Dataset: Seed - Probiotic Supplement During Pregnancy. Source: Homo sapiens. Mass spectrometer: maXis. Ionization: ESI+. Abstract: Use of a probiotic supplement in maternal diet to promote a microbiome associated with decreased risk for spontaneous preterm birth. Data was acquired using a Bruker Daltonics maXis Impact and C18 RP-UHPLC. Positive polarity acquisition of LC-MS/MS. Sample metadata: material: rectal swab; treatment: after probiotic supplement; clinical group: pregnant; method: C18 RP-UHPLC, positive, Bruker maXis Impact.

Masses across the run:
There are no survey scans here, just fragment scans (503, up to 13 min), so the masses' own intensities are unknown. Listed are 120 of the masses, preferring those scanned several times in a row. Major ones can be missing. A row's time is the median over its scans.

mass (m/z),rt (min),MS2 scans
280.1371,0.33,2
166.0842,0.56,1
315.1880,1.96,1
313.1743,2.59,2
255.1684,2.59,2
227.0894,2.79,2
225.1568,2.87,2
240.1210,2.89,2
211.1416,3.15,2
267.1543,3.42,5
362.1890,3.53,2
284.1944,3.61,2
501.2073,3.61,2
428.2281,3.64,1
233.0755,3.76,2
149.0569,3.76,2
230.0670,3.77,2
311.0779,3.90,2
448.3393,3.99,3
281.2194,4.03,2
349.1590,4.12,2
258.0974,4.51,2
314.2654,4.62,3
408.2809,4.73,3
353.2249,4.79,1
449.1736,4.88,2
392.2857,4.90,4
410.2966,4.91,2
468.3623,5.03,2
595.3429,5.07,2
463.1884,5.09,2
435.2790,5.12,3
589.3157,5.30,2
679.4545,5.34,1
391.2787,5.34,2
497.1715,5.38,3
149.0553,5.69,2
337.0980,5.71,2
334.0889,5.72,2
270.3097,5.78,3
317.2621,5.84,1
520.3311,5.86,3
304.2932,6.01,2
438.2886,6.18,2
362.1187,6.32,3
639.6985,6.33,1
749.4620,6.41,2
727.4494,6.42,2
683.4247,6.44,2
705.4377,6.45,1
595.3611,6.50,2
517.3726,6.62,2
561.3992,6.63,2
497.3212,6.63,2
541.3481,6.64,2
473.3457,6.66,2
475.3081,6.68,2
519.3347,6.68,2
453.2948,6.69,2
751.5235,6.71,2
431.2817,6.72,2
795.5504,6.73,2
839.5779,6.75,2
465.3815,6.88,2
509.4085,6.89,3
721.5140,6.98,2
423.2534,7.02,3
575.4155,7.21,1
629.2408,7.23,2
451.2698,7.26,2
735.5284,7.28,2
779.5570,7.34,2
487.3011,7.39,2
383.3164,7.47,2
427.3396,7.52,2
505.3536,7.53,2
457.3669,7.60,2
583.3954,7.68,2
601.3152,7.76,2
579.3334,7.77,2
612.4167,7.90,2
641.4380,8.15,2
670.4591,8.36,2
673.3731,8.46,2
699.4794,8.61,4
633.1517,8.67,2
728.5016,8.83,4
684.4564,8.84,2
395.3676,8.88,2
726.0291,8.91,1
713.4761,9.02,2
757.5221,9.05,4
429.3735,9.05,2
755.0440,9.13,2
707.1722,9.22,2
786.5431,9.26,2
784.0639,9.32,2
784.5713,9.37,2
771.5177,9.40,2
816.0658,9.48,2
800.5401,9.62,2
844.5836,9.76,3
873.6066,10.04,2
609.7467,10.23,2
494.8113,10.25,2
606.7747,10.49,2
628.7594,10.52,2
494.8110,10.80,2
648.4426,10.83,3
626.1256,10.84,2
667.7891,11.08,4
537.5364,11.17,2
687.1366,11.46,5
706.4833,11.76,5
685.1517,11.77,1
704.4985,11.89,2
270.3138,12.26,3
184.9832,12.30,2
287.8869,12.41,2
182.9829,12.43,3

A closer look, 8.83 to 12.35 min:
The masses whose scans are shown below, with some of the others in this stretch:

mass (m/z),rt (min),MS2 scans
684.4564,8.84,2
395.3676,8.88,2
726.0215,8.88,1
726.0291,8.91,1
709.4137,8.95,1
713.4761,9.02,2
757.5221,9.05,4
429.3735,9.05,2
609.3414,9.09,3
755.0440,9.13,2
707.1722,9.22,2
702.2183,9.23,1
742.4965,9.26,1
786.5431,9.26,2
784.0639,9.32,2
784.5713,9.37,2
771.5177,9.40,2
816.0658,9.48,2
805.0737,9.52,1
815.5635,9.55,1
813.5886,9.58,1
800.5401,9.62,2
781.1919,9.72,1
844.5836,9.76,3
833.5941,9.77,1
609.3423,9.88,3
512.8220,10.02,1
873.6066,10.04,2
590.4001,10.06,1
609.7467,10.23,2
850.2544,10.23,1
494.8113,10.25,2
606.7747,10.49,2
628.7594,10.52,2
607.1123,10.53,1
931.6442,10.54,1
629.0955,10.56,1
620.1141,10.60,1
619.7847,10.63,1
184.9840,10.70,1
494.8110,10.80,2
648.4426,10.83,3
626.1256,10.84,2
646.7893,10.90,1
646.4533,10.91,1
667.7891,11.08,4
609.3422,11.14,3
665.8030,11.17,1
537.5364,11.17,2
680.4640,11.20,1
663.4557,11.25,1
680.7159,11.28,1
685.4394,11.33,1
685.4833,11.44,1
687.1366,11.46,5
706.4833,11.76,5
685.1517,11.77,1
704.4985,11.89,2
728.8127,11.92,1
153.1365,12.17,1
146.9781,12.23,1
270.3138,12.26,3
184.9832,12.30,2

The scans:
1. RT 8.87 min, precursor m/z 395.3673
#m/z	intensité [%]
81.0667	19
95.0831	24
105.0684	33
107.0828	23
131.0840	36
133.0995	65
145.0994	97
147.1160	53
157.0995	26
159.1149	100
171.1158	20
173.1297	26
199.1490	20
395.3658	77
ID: Tentative composition C29H47+. Another ion of the same compound would help confirm this. Much of the strong signal is not assigned to this ion.

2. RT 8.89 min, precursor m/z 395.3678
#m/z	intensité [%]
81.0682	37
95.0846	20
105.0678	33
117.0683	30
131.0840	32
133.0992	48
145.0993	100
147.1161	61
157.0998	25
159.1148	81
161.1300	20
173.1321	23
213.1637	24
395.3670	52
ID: Tentative composition C29H47+. Class: Steroids and steroid derivatives.
Possible structures (probability):
  Ikshusterol, CCC(CCC(C)C1CCC2C3C(O)C=C4CC(O)CCC4(C)C3CCC12C)C(C)C as [M+H-2H2O]+: 0.19
  Stigmast-4-ene-3,6-diol, CCC(CCC(C)C1CCC2C3CC(O)C4=CC(O)CCC4(C)C3CCC12C)C(C)C as [M+H-2H2O]+: 0.04
  CCC(CCC(C)C1CCC2C3C=CC4=CC=CCC4(C)C3CCC12C)C(C)C as [M+H]+: 0.04
  something else: 0.73
Assigned peaks:
  395.3670 C29H47+ precursor
  213.1637 C16H21+
  173.1321 C13H17+
  157.0998 C12H13+
  147.1161 C11H15+
  131.0840 C10H11+
  117.0683 C9H9+
  95.0846 C7H11+
  81.0682 C6H9+

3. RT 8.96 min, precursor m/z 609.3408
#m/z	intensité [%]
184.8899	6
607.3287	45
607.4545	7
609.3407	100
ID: Reads as siloxane background ion. A better scan would help confirm this.

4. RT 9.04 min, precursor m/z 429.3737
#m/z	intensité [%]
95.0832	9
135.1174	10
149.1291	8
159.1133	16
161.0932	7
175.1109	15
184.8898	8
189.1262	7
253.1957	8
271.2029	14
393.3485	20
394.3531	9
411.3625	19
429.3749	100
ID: Ion formula C29H49O2+; adduct and structure open.

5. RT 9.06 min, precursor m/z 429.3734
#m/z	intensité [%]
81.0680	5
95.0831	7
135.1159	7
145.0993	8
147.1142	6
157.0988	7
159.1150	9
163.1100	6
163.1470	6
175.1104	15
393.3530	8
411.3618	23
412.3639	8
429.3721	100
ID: [M+H]+ of C29H48O2; a weak lead is CCC(CCC(C)C1CCC2C3C(=O)C=C4CC(O)CCC4(C)C3CCC12C)C(C)C or something close to it. Class: Steroids and steroid derivatives.
Possible structures for C29H48O2 [M+H]+ (probability):
  CCC(CCC(C)C1CCC2C3C(=O)C=C4CC(O)CCC4(C)C3CCC12C)C(C)C: 0.24
  6alpha-hydroxystigmast-4-en-3-one, CCC(CCC(C)C1CCC2C3CC(O)C4=CC(=O)CCC4(C)C3CCC12C)C(C)C: 0.10
  CCC(CCC(C)C1CCC2C3C(C=O)=C4CC(O)CCC4(C)C3CCC12C)C(C)C: 0.05
  something else: 0.61
Assigned peaks:
  429.3721 C29H49O2+ precursor
  411.3618 C29H47O+
  393.3530 C29H45+
  175.1104 C12H15O+
  163.1470 C12H19+
  135.1159 C10H15+

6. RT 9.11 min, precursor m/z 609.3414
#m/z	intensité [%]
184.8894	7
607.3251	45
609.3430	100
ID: Reads as siloxane background ion. A better scan would help confirm this.

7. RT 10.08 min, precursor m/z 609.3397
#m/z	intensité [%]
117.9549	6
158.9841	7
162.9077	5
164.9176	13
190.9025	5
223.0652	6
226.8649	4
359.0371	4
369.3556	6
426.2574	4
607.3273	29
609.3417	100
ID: Tentative composition C34H50NaO8+. A better scan would help confirm this.

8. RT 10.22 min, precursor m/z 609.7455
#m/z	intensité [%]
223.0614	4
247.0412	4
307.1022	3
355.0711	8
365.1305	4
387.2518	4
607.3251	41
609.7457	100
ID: Reads as siloxane background ion. A better scan would help confirm this.

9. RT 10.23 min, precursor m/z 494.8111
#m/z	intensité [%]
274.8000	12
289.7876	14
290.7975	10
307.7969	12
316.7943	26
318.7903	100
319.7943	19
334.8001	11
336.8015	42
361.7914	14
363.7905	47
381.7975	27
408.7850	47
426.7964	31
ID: Reads as inorganic or metal-containing ion.

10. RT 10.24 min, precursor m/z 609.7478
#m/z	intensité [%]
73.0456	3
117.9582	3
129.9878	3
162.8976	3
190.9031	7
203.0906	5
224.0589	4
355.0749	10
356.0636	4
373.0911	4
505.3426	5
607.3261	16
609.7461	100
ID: Reads as siloxane background ion. A better scan would help confirm this.

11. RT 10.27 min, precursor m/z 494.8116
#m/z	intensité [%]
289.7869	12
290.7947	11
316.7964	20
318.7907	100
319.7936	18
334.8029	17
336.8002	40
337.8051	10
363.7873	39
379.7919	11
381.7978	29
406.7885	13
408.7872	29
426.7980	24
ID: Reads as inorganic or metal-containing ion.

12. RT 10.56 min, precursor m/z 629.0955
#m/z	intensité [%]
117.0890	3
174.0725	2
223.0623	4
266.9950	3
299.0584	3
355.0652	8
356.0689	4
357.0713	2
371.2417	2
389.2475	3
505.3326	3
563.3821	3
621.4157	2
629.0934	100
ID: Reads as siloxane background ion. A better scan would help confirm this.

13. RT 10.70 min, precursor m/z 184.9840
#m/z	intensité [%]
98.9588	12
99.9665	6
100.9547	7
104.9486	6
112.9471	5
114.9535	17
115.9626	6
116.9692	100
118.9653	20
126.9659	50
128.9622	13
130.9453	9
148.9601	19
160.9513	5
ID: Reads as inorganic or metal-containing ion.

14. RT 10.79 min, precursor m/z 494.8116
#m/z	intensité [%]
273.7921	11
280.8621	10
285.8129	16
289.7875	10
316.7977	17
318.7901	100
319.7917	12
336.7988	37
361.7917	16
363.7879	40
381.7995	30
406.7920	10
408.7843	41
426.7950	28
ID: Reads as inorganic or metal-containing ion.

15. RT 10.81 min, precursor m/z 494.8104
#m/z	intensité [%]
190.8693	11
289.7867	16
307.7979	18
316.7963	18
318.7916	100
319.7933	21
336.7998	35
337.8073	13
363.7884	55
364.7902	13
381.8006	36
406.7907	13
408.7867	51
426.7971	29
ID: Reads as inorganic or metal-containing ion.

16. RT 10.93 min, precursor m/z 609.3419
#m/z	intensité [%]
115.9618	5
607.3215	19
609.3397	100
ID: Reads as siloxane background ion. A better scan would help confirm this.

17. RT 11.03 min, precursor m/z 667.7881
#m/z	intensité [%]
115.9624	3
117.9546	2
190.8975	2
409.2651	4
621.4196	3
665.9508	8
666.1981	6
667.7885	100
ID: Reads as inorganic or metal-containing ion. A better scan would help confirm this.

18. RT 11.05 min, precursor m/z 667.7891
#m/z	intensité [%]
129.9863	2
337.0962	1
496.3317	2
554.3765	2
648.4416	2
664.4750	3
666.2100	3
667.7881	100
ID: Reads as inorganic or metal-containing ion. A better scan would help confirm this.

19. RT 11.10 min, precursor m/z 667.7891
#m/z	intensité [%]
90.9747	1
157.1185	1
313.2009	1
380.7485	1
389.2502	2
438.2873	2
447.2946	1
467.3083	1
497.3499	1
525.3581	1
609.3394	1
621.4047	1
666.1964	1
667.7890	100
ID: Reads as inorganic or metal-containing ion. A better scan would help confirm this.

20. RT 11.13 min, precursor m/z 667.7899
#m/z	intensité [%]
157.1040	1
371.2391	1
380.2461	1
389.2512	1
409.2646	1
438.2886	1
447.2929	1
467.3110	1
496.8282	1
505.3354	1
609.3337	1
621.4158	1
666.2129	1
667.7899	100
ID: Reads as inorganic or metal-containing ion. A better scan would help confirm this.

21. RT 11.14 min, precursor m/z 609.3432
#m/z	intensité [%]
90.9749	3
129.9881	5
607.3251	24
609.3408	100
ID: Tentative composition C34H50NaO8+. A better scan would help confirm this.

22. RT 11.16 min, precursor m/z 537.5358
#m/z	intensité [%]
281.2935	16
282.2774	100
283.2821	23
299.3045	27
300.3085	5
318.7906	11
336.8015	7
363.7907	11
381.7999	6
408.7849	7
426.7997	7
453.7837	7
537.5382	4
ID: [M+H]+ of C34H68N2O2; a weak lead is N-[2-(hexadecanoylamino)ethyl]hexadecanamide, CCCCCCCCCCCCCCCC(=O)NCCNC(=O)CCCCCCCCCCCCCCC or something close to it. Class: Fatty Acyls. A better scan would help confirm this.
Assigned peaks:
  537.5382 C34H69N2O2+ precursor
  299.3045 C18H39N2O+
  282.2774 C18H36NO+
  281.2935 C18H37N2+

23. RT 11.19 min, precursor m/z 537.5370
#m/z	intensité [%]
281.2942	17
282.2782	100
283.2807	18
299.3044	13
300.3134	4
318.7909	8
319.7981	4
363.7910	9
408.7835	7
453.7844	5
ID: [M+H]+ of C34H68N2O2; a weak lead is N-[2-(hexadecanoylamino)ethyl]hexadecanamide, CCCCCCCCCCCCCCCC(=O)NCCNC(=O)CCCCCCCCCCCCCCC or something close to it. Class: Fatty Acyls.
Assigned peaks:
  299.3044 C18H39N2O+
  282.2782 C18H36NO+
  281.2942 C18H37N2+

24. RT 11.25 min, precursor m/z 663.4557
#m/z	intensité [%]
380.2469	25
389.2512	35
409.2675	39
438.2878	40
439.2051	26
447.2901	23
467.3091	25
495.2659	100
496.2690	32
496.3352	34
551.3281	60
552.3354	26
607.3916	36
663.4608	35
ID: [M+H]+ of C42H63O4P, probably Tris(2,4-di-tert-butylphenyl)phosphate, CC(C)(C)c1ccc(OP(=O)(Oc2ccc(C(C)(C)C)cc2C(C)(C)C)Oc2ccc(C(C)(C)C)cc2C(C)(C)C)c(C(C)(C)C)c1.
Possible structures for C42H63O4P [M+H]+ (probability):
  Tris(2,4-di-tert-butylphenyl)phosphate, CC(C)(C)c1ccc(OP(=O)(Oc2ccc(C(C)(C)C)cc2C(C)(C)C)Oc2ccc(C(C)(C)C)cc2C(C)(C)C)c(C(C)(C)C)c1: 0.79
  something else: 0.21
Assigned peaks:
  663.4608 C42H64O4P+ precursor
  607.3916 C38H56O4P+
  551.3281 C34H48O4P+
  495.2659 C30H40O4P+
  439.2051 C26H32O4P+

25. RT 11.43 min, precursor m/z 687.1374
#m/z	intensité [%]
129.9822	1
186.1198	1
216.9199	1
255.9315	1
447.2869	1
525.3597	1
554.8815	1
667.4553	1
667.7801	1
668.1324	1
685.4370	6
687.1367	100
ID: Reads as inorganic or metal-containing ion. A better scan would help confirm this.

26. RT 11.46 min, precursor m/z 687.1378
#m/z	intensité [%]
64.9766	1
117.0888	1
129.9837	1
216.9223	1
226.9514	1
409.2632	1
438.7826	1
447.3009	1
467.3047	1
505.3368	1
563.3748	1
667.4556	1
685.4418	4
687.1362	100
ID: Reads as inorganic or metal-containing ion. A better scan would help confirm this.

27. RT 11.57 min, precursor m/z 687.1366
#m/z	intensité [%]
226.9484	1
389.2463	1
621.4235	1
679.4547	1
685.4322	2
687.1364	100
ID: Reads as inorganic or metal-containing ion. A better scan would help confirm this.

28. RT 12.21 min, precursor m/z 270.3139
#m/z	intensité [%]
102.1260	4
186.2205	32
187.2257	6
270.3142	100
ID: Tentative composition C18H40N+.
Assigned peaks:
  270.3142 C18H40N+ precursor
  186.2205 C12H28N+
  102.1260 C6H16N+

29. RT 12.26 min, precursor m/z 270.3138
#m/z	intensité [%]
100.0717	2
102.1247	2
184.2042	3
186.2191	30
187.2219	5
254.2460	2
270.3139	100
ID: Ion formula C18H40N+; adduct and structure open. A better scan would help confirm this.

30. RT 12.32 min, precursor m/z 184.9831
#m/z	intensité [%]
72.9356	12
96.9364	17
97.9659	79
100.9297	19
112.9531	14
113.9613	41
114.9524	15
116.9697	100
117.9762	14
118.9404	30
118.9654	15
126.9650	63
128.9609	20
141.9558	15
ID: Reads as inorganic or metal-containing ion.

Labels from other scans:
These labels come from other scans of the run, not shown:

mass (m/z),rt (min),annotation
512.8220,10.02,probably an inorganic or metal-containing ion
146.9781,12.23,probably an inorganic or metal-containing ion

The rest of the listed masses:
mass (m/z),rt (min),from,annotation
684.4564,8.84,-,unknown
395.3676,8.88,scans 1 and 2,tentatively C29H47+ (the spectrum may be mixed)
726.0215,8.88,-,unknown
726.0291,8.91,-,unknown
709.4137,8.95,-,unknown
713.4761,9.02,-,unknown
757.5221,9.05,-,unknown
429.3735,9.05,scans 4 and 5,"tentatively CCC(CCC(C)C1CCC2C3C(=O)C=C4CC(O)CCC4(C)C3CCC12C)C(C)C or an isomer, C29H48O2 [M+H]+"
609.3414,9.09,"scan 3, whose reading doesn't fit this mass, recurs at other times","unknown (perhaps background, or a peak's tail)"
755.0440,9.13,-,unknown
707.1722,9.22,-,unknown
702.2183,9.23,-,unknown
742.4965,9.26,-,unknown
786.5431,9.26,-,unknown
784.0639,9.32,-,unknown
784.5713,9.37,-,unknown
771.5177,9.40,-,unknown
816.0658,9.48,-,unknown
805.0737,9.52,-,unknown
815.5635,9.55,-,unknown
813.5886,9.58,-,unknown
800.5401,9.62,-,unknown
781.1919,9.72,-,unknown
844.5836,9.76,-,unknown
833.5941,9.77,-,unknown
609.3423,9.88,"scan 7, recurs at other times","tentatively C34H50NaO8+ (perhaps background, or a peak's tail)"
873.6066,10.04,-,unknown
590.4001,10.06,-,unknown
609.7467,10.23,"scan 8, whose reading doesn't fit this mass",unknown
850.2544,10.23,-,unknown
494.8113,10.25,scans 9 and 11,probably an inorganic or metal-containing ion
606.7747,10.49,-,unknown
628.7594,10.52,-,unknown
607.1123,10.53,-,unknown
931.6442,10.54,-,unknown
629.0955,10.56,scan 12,probably a siloxane background ion
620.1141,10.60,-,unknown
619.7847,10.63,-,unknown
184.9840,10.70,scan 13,probably an inorganic or metal-containing ion
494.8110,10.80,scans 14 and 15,probably an inorganic or metal-containing ion
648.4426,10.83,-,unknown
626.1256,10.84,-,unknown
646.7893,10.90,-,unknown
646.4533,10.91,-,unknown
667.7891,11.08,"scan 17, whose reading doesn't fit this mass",unknown
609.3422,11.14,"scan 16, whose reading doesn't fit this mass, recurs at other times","unknown (perhaps background, or a peak's tail)"
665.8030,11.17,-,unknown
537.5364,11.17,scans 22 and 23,"tentatively N-[2-(hexadecanoylamino)ethyl]hexadecanamide or an isomer, C34H68N2O2 [M+H]+, usually a lab contaminant"
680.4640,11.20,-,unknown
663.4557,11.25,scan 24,"likely Tris(2,4-di-tert-butylphenyl)phosphate, C42H63O4P [M+H]+, usually a lab contaminant"
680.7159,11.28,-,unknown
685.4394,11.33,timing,"probably [M+Na]+ of the molecule that gives 663.4557 (likely Tris(2,4-di-tert-butylphenyl)phosphate), usually a lab contaminant"
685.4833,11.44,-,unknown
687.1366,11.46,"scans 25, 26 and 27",probably an inorganic or metal-containing ion
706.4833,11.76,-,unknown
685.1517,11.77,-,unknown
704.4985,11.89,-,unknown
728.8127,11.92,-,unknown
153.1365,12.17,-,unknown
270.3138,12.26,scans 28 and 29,tentatively C18H40N+
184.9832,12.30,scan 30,probably an inorganic or metal-containing ion

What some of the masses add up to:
- At 11.25 min, 2 masses probably come from one molecule, likely Tris(2,4-di-tert-butylphenyl)phosphate (C42H63O4P), usually a lab contaminant: 663.4557 [M+H]+ and 685.4394 [M+Na]+.